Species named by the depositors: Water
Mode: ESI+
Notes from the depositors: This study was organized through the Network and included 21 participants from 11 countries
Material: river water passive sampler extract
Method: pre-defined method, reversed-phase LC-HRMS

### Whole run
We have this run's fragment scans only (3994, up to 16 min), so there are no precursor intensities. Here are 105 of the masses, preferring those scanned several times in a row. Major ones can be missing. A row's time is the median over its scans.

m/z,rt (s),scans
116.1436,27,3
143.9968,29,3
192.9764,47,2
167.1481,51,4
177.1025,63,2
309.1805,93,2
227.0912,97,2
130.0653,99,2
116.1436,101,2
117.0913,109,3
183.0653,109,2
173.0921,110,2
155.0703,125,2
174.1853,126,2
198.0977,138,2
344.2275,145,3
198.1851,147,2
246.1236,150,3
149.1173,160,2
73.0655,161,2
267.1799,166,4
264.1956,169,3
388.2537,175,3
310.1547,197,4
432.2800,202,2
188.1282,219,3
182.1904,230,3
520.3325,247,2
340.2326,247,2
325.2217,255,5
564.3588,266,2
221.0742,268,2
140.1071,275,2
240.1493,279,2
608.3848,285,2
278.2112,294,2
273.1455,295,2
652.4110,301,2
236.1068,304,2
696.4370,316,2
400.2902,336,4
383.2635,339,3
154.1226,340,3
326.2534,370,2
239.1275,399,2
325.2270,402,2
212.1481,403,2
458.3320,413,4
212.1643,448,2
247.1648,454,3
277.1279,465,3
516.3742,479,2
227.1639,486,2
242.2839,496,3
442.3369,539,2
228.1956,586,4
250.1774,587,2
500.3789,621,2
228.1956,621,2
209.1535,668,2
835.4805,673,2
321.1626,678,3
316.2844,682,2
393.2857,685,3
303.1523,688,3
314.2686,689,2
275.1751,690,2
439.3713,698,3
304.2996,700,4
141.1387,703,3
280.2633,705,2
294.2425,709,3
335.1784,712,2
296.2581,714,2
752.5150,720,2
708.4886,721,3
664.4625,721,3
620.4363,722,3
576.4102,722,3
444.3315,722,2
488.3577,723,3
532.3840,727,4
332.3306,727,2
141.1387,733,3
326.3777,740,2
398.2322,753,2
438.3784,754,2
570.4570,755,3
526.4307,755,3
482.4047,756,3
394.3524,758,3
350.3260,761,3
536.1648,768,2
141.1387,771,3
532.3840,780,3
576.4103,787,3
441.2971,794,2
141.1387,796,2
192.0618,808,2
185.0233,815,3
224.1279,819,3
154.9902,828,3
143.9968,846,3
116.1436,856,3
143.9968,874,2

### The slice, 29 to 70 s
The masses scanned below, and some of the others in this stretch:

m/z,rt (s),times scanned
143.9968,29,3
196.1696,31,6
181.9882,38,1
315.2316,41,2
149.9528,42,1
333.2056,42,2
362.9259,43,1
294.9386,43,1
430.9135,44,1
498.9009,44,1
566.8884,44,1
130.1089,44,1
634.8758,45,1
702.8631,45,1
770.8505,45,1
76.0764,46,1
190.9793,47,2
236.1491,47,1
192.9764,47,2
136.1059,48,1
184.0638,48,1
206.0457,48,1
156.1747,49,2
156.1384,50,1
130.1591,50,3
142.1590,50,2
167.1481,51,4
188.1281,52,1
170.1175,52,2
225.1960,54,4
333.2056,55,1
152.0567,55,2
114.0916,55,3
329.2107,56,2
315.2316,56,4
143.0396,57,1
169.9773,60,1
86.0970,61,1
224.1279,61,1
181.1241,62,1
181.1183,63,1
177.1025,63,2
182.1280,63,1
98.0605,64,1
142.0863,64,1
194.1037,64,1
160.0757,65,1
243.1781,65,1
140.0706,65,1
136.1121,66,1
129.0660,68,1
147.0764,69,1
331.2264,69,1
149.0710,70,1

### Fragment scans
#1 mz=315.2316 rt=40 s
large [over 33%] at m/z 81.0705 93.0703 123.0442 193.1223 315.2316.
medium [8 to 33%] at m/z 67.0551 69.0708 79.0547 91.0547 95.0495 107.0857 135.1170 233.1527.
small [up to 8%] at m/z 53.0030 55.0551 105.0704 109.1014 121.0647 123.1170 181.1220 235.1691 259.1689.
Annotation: C21H31O2+; most likely C21H30O2 as [M+H]+. No structure assigned. Confidence 0.97.
Possible structures for C21H30O2 [M+H]+ (probability):
  delta9-Tetrahydrocannabinol, CCCCCc1cc(O)c2c(c1)OC(C)(C)C1CCC(C)=CC21 0.16
  Cannabidiol, C=C(C)C1CCC(C)=CC1c1c(O)cc(CCCCC)cc1O 0.14
  C=C(C)C1CC(C)C=CC1c1c(O)cc(CCCCC)cc1O 0.04
  C=C(C)C1CCC=C(C)C1c1c(O)cc(CCCCC)cc1O 0.04
  not listed 0.62
Peak assignments:
  m/z 315.2316 precursor
  m/z 259.1689 C17H23O2+
  m/z 235.1691 C15H23O2+
  m/z 193.1223 C12H17O2+
  m/z 181.1220 C11H17O2+
  m/z 135.1170 C10H15+
  m/z 123.1170 C9H15+
  m/z 123.0442 C7H7O2+
  m/z 121.0647 C8H9O+
  m/z 109.1014 C8H13+
  m/z 107.0857 C8H11+
  m/z 105.0704 C8H9+
  m/z 95.0495 C6H7O+
  m/z 93.0703 C7H9+
  m/z 91.0547 C7H7+
  m/z 81.0705 C6H9+
  m/z 79.0547 C6H7+
  m/z 69.0708 C5H9+
  m/z 67.0551 C5H7+
  m/z 55.0551 C4H7+
  m/z 53.0030 C3HO+

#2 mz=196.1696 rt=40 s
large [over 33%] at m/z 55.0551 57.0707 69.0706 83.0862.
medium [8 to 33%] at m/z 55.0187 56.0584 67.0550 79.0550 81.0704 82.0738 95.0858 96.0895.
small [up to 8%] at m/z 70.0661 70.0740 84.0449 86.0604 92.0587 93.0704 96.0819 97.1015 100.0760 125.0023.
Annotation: Composition C12H22NO+; not identified further. Confidence 1.00.
Peak assignments:
  m/z 100.0760 C5H10NO+
  m/z 97.1015 C7H13+
  m/z 96.0819 C6H10N+
  m/z 95.0858 C7H11+
  m/z 93.0704 C7H9+
  m/z 86.0604 C4H8NO+
  m/z 84.0449 C4H6NO+
  m/z 83.0862 C6H11+
  m/z 81.0704 C6H9+
  m/z 79.0550 C6H7+
  m/z 70.0661 C4H8N+
  m/z 69.0706 C5H9+
  m/z 67.0550 C5H7+
  m/z 57.0707 C4H9+
  m/z 55.0551 C4H7+
  m/z 55.0187 C3H3O+

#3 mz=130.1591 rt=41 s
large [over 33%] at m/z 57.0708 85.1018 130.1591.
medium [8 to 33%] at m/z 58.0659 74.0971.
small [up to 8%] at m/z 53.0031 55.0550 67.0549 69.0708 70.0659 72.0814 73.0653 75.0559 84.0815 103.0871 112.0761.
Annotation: Composition C8H20N+; not identified further. Confidence 0.97.
Peak assignments:
  m/z 130.1591 precursor
  m/z 85.1018 C6H13+
  m/z 74.0971 C4H12N+
  m/z 72.0814 C4H10N+
  m/z 69.0708 C5H9+
  m/z 58.0659 C3H8N+
  m/z 57.0708 C4H9+
  m/z 55.0550 C4H7+

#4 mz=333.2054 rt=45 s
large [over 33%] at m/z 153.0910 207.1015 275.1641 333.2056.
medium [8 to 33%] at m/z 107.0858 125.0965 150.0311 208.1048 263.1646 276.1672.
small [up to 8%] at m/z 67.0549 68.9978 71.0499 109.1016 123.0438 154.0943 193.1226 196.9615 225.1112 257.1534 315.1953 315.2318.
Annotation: C20H29O4+; most likely C20H28O4 as [M+H]+. No structure assigned. Confidence 0.97.
Possible structures for C20H28O4 [M+H]+ (probability):
  Cannabichromanon, CCCCCc1cc(O)c2c(c1)OC(C)(C)C(CCC(C)=O)C2=O 0.53
  not listed 0.47
Peak assignments:
  m/z 333.2056 precursor
  m/z 315.1953 C20H27O3+
  m/z 275.1641 C17H23O3+
  m/z 263.1646 C16H23O3+
  m/z 257.1534 C17H21O2+
  m/z 207.1015 C12H15O3+
  m/z 193.1226 C12H17O2+
  m/z 153.0910 C9H13O2+
  m/z 150.0311 C8H6O3+•
  m/z 125.0965 C8H13O+
  m/z 109.1016 C8H13+
  m/z 107.0858 C8H11+
  m/z 71.0499 C4H7O+
  m/z 67.0549 C5H7+

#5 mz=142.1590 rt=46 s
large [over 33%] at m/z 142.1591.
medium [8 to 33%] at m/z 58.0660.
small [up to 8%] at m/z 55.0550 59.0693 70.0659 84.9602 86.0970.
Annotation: Composition C9H20N+; not identified further. Confidence 0.99.
Peak assignments:
  m/z 142.1591 precursor
  m/z 58.0660 C3H8N+
  m/z 55.0550 C4H7+

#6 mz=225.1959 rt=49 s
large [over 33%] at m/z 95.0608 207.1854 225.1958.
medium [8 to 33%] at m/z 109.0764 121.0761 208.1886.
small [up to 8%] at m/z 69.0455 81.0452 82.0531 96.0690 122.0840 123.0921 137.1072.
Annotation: C13H25N2O+; most likely C13H24N2O as [M+H]+. No structure assigned. Confidence 0.99.
Possible structures for C13H24N2O [M+H]+ (probability):
  1-(1H-imidazol-2-yl)decan-1-ol, CCCCCCCCCC(O)c1ncc[nH]1 0.31
  not listed 0.69
Peak assignments:
  m/z 225.1958 precursor
  m/z 207.1854 C13H23N2+
  m/z 121.0761 C7H9N2+
  m/z 109.0764 C6H9N2+
  m/z 95.0608 C5H7N2+
  m/z 81.0452 C4H5N2+
  m/z 69.0455 C3H5N2+

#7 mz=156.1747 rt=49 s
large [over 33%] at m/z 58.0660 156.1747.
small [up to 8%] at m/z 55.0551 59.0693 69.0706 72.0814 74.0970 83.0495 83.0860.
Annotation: Composition C10H22N+; not identified further. Confidence 0.99.
Peak assignments:
  m/z 156.1747 precursor
  m/z 72.0814 C4H10N+
  m/z 69.0706 C5H9+
  m/z 58.0660 C3H8N+
  m/z 55.0551 C4H7+

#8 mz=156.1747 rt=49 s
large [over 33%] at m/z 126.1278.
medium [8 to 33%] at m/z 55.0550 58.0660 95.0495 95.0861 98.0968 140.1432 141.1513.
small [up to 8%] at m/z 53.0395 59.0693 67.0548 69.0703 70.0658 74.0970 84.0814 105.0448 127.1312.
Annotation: Composition C10H22N+; not identified further. Confidence 0.99.
Peak assignments:
  m/z 140.1432 C9H18N+
  m/z 126.1278 C8H16N+
  m/z 98.0968 C6H12N+
  m/z 58.0660 C3H8N+
  m/z 55.0550 C4H7+

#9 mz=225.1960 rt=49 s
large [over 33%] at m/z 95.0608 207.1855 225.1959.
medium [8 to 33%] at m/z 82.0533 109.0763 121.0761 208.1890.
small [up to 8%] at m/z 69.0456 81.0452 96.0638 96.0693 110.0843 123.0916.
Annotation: C13H25N2O+; most likely C13H24N2O as [M+H]+. No structure assigned. Confidence 0.99.
Possible structures for C13H24N2O [M+H]+ (probability):
  1-(1H-imidazol-2-yl)decan-1-ol, CCCCCCCCCC(O)c1ncc[nH]1 0.31
  not listed 0.69
Peak assignments:
  m/z 225.1959 precursor
  m/z 207.1855 C13H23N2+
  m/z 121.0761 C7H9N2+
  m/z 109.0763 C6H9N2+
  m/z 95.0608 C5H7N2+
  m/z 81.0452 C4H5N2+
  m/z 69.0456 C3H5N2+

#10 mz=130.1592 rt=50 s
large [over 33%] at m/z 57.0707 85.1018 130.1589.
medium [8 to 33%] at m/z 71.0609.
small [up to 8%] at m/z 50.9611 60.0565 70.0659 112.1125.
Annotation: Composition C8H20N+; not identified further. Confidence 1.00.
Peak assignments:
  m/z 130.1589 precursor
  m/z 85.1018 C6H13+
  m/z 57.0707 C4H9+

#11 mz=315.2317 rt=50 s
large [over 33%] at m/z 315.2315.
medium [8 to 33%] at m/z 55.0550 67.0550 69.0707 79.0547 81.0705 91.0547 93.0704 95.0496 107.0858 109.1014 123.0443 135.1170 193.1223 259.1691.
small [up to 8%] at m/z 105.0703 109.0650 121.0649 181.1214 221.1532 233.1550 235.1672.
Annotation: C21H31O2+; most likely C21H30O2 as [M+H]+. No structure assigned. Confidence 0.97.
Possible structures for C21H30O2 [M+H]+ (probability):
  delta9-Tetrahydrocannabinol, CCCCCc1cc(O)c2c(c1)OC(C)(C)C1CCC(C)=CC21 0.16
  Cannabidiol, C=C(C)C1CCC(C)=CC1c1c(O)cc(CCCCC)cc1O 0.14
  C=C(C)C1CC(C)C=CC1c1c(O)cc(CCCCC)cc1O 0.04
  C=C(C)C1CCC=C(C)C1c1c(O)cc(CCCCC)cc1O 0.04
  not listed 0.62
Peak assignments:
  m/z 315.2315 precursor
  m/z 259.1691 C17H23O2+
  m/z 233.1550 C15H21O2+
  m/z 221.1532 C14H21O2+
  m/z 193.1223 C12H17O2+
  m/z 135.1170 C10H15+
  m/z 123.0443 C7H7O2+
  m/z 121.0649 C8H9O+
  m/z 109.1014 C8H13+
  m/z 109.0650 C7H9O+
  m/z 107.0858 C8H11+
  m/z 105.0703 C8H9+
  m/z 95.0496 C6H7O+
  m/z 93.0704 C7H9+
  m/z 91.0547 C7H7+
  m/z 81.0705 C6H9+
  m/z 79.0547 C6H7+
  m/z 69.0707 C5H9+
  m/z 67.0550 C5H7+
  m/z 55.0550 C4H7+

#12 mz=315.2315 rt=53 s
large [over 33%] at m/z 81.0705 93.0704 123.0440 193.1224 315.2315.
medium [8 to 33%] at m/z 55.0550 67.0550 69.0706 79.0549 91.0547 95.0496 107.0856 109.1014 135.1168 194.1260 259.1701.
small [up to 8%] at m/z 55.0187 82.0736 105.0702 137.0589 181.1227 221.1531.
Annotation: C21H31O2+; most likely C21H30O2 as [M+H]+. No structure assigned. Confidence 0.97.
Possible structures for C21H30O2 [M+H]+ (probability):
  delta9-Tetrahydrocannabinol, CCCCCc1cc(O)c2c(c1)OC(C)(C)C1CCC(C)=CC21 0.16
  Cannabidiol, C=C(C)C1CCC(C)=CC1c1c(O)cc(CCCCC)cc1O 0.14
  C=C(C)C1CC(C)C=CC1c1c(O)cc(CCCCC)cc1O 0.04
  C=C(C)C1CCC=C(C)C1c1c(O)cc(CCCCC)cc1O 0.04
  not listed 0.62
Peak assignments:
  m/z 315.2315 precursor
  m/z 259.1701 C17H23O2+
  m/z 221.1531 C14H21O2+
  m/z 193.1224 C12H17O2+
  m/z 181.1227 C11H17O2+
  m/z 135.1168 C10H15+
  m/z 123.0440 C7H7O2+
  m/z 109.1014 C8H13+
  m/z 107.0856 C8H11+
  m/z 105.0702 C8H9+
  m/z 95.0496 C6H7O+
  m/z 93.0704 C7H9+
  m/z 91.0547 C7H7+
  m/z 81.0705 C6H9+
  m/z 79.0549 C6H7+
  m/z 69.0706 C5H9+
  m/z 67.0550 C5H7+
  m/z 55.0550 C4H7+
  m/z 55.0187 C3H3O+

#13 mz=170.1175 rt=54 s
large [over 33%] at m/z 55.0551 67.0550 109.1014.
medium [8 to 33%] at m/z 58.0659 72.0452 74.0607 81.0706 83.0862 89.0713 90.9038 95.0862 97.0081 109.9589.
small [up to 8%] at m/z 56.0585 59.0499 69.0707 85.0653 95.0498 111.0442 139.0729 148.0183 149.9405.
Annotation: Composition C9H16NO2+; not identified further. Confidence 0.99.
Peak assignments:
  m/z 111.0442 C6H7O2+
  m/z 109.1014 C8H13+
  m/z 95.0862 C7H11+
  m/z 95.0498 C6H7O+
  m/z 85.0653 C5H9O+
  m/z 83.0862 C6H11+
  m/z 81.0706 C6H9+
  m/z 74.0607 C3H8NO+
  m/z 72.0452 C3H6NO+
  m/z 69.0707 C5H9+
  m/z 67.0550 C5H7+
  m/z 59.0499 C3H7O+
  m/z 58.0659 C3H8N+
  m/z 55.0551 C4H7+

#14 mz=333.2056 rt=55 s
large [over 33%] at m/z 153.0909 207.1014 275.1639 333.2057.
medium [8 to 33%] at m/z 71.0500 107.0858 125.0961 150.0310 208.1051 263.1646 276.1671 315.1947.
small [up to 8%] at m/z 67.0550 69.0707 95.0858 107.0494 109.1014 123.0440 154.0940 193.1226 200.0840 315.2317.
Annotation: C20H29O4+; most likely C20H28O4 as [M+H]+. No structure assigned. Confidence 0.97. Class: Benzopyrans.
Possible structures for C20H28O4 [M+H]+ (probability):
  Cannabichromanon, CCCCCc1cc(O)c2c(c1)OC(C)(C)C(CCC(C)=O)C2=O 0.53
  not listed 0.47
Peak assignments:
  m/z 333.2057 precursor
  m/z 275.1639 C17H23O3+
  m/z 263.1646 C16H23O3+
  m/z 207.1014 C12H15O3+
  m/z 193.1226 C12H17O2+
  m/z 153.0909 C9H13O2+
  m/z 150.0310 C8H6O3+•
  m/z 125.0961 C8H13O+
  m/z 123.0440 C7H7O2+
  m/z 109.1014 C8H13+
  m/z 107.0858 C8H11+
  m/z 95.0858 C7H11+
  m/z 71.0500 C4H7O+
  m/z 69.0707 C5H9+
  m/z 67.0550 C5H7+

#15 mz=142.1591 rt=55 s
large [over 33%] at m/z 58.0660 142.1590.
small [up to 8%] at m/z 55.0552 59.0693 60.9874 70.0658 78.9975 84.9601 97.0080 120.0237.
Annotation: Composition C9H20N+; not identified further. Confidence 0.99.
Peak assignments:
  m/z 142.1590 precursor
  m/z 58.0660 C3H8N+
  m/z 55.0552 C4H7+

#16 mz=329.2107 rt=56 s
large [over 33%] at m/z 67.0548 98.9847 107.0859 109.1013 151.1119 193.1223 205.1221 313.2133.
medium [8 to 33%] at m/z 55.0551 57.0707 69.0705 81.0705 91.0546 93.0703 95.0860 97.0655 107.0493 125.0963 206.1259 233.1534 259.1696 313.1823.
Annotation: Composition C21H29O3+; not identified further. Confidence 0.98.
Peak assignments:
  m/z 259.1696 C17H23O2+
  m/z 233.1534 C15H21O2+
  m/z 205.1221 C13H17O2+
  m/z 193.1223 C12H17O2+
  m/z 151.1119 C10H15O+
  m/z 125.0963 C8H13O+
  m/z 109.1013 C8H13+
  m/z 107.0859 C8H11+
  m/z 107.0493 C7H7O+
  m/z 97.0655 C6H9O+
  m/z 95.0860 C7H11+
  m/z 93.0703 C7H9+
  m/z 91.0546 C7H7+
  m/z 81.0705 C6H9+
  m/z 69.0705 C5H9+
  m/z 67.0548 C5H7+
  m/z 57.0707 C4H9+
  m/z 55.0551 C4H7+

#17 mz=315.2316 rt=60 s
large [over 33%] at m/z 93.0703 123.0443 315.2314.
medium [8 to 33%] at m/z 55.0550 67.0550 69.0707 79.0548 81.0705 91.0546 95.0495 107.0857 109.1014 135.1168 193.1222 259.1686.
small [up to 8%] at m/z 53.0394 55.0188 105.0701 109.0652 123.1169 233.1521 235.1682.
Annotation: C21H31O2+; most likely C21H30O2 as [M+H]+. No structure assigned. Confidence 0.97.
Possible structures for C21H30O2 [M+H]+ (probability):
  delta9-Tetrahydrocannabinol, CCCCCc1cc(O)c2c(c1)OC(C)(C)C1CCC(C)=CC21 0.16
  Cannabidiol, C=C(C)C1CCC(C)=CC1c1c(O)cc(CCCCC)cc1O 0.14
  C=C(C)C1CC(C)C=CC1c1c(O)cc(CCCCC)cc1O 0.04
  C=C(C)C1CCC=C(C)C1c1c(O)cc(CCCCC)cc1O 0.04
  not listed 0.62
Peak assignments:
  m/z 315.2314 precursor
  m/z 193.1222 C12H17O2+
  m/z 135.1168 C10H15+
  m/z 123.1169 C9H15+
  m/z 123.0443 C7H7O2+
  m/z 109.1014 C8H13+
  m/z 109.0652 C7H9O+
  m/z 107.0857 C8H11+
  m/z 105.0701 C8H9+
  m/z 95.0495 C6H7O+
  m/z 93.0703 C7H9+
  m/z 91.0546 C7H7+
  m/z 81.0705 C6H9+
  m/z 79.0548 C6H7+
  m/z 69.0707 C5H9+
  m/z 67.0550 C5H7+
  m/z 55.0550 C4H7+
  m/z 55.0188 C3H3O+
  m/z 53.0394 C4H5+

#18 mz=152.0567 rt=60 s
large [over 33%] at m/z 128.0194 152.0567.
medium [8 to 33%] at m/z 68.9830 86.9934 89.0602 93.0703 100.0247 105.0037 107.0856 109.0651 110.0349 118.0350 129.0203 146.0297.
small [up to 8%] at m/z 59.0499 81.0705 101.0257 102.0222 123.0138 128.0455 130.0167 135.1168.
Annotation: Composition C5H6N5O+; not identified further. A better scan would help confirm this. Some main peaks are unassigned, so the spectrum may be mixed.

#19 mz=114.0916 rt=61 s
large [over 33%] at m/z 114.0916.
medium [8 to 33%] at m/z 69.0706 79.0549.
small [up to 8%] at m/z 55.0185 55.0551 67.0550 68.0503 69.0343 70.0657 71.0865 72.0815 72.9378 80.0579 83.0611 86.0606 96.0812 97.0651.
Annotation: Composition C6H12NO+; not identified further. Confidence 1.00.
Peak assignments:
  m/z 114.0916 precursor
  m/z 97.0651 C6H9O+
  m/z 96.0812 C6H10N+
  m/z 86.0606 C4H8NO+
  m/z 79.0549 C6H7+
  m/z 72.0815 C4H10N+
  m/z 71.0865 C5H11+
  m/z 70.0657 C4H8N+
  m/z 69.0706 C5H9+
  m/z 69.0343 C4H5O+
  m/z 68.0503 C4H6N+
  m/z 67.0550 C5H7+
  m/z 55.0551 C4H7+
  m/z 55.0185 C3H3O+

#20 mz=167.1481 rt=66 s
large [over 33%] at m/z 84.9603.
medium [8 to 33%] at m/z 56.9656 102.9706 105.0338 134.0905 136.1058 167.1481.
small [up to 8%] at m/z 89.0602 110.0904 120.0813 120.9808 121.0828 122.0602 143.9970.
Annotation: Neutral losses: CH5N to 136.1058.

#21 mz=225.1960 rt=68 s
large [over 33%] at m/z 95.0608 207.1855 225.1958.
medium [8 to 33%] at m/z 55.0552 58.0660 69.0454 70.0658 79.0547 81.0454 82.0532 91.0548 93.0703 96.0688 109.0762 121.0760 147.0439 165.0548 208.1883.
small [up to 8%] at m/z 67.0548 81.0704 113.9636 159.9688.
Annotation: C13H25N2O+; most likely C13H24N2O as [M+H]+. No structure assigned. Confidence 0.93.
Possible structures for C13H24N2O [M+H]+ (probability):
  1-(1H-imidazol-2-yl)decan-1-ol, CCCCCCCCCC(O)c1ncc[nH]1 0.31
  not listed 0.69
Peak assignments:
  m/z 225.1958 precursor
  m/z 207.1855 C13H23N2+
  m/z 121.0760 C7H9N2+
  m/z 109.0762 C6H9N2+
  m/z 95.0608 C5H7N2+
  m/z 93.0703 C7H9+
  m/z 91.0548 C7H7+
  m/z 81.0704 C6H9+
  m/z 81.0454 C4H5N2+
  m/z 79.0547 C6H7+
  m/z 70.0658 C4H8N+
  m/z 69.0454 C3H5N2+
  m/z 67.0548 C5H7+
  m/z 58.0660 C3H8N+
  m/z 55.0552 C4H7+

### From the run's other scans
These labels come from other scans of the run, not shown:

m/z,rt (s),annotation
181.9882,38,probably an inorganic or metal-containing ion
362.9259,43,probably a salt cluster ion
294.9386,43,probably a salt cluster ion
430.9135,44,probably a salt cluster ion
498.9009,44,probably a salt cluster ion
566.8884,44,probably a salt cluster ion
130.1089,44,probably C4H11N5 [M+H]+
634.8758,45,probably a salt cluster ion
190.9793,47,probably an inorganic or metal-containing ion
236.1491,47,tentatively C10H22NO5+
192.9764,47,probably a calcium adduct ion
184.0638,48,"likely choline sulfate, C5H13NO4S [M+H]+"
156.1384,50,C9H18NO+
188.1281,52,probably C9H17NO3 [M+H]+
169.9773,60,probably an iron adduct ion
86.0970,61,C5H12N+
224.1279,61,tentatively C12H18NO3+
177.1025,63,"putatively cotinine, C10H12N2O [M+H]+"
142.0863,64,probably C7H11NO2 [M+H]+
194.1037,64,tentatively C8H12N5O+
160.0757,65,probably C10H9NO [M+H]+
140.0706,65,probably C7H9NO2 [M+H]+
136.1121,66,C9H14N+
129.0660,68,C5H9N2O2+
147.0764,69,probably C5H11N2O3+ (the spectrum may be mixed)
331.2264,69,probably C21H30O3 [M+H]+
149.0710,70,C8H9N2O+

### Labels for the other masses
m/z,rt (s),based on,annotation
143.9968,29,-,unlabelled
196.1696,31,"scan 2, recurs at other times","C12H22NO+ (perhaps background, or a peak's tail)"
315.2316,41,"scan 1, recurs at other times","probably C21H30O2 [M+H]+ (perhaps background, or a peak's tail)"
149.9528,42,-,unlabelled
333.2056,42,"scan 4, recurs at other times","probably C20H28O4 [M+H]+ (perhaps background, or a peak's tail)"
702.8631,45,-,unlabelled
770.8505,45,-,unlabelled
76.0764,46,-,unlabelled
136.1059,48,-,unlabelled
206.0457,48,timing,probably [M+Na]+ of the molecule that gives 184.0638 (likely choline sulfate)
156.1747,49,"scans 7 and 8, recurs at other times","C10H22N+ (perhaps background, or a peak's tail)"
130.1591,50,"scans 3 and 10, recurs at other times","C8H20N+ (perhaps background, or a peak's tail)"
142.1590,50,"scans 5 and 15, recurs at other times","C9H20N+ (perhaps background, or a peak's tail)"
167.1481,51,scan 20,unlabelled
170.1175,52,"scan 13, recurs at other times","C9H16NO2+ (perhaps background, or a peak's tail)"
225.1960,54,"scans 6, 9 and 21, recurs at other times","probably C13H24N2O [M+H]+ (perhaps background, or a peak's tail)"
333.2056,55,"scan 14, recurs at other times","probably C20H28O4 [M+H]+ (perhaps background, or a peak's tail)"
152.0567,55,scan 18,probably C5H6N5O+ (the spectrum may be mixed)
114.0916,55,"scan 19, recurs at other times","C6H12NO+ (perhaps background, or a peak's tail)"
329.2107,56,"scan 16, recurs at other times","C21H29O3+ (perhaps background, or a peak's tail)"
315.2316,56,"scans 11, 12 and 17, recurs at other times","probably C21H30O2 [M+H]+ (perhaps background, or a peak's tail)"
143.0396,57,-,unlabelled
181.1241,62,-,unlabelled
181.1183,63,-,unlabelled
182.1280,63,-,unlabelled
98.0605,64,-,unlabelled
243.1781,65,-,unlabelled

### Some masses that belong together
- At 48 s, 2 masses probably come from one molecule, likely choline sulfate (C5H13NO4S): 184.0638 [M+H]+ and 206.0457 [M+Na]+.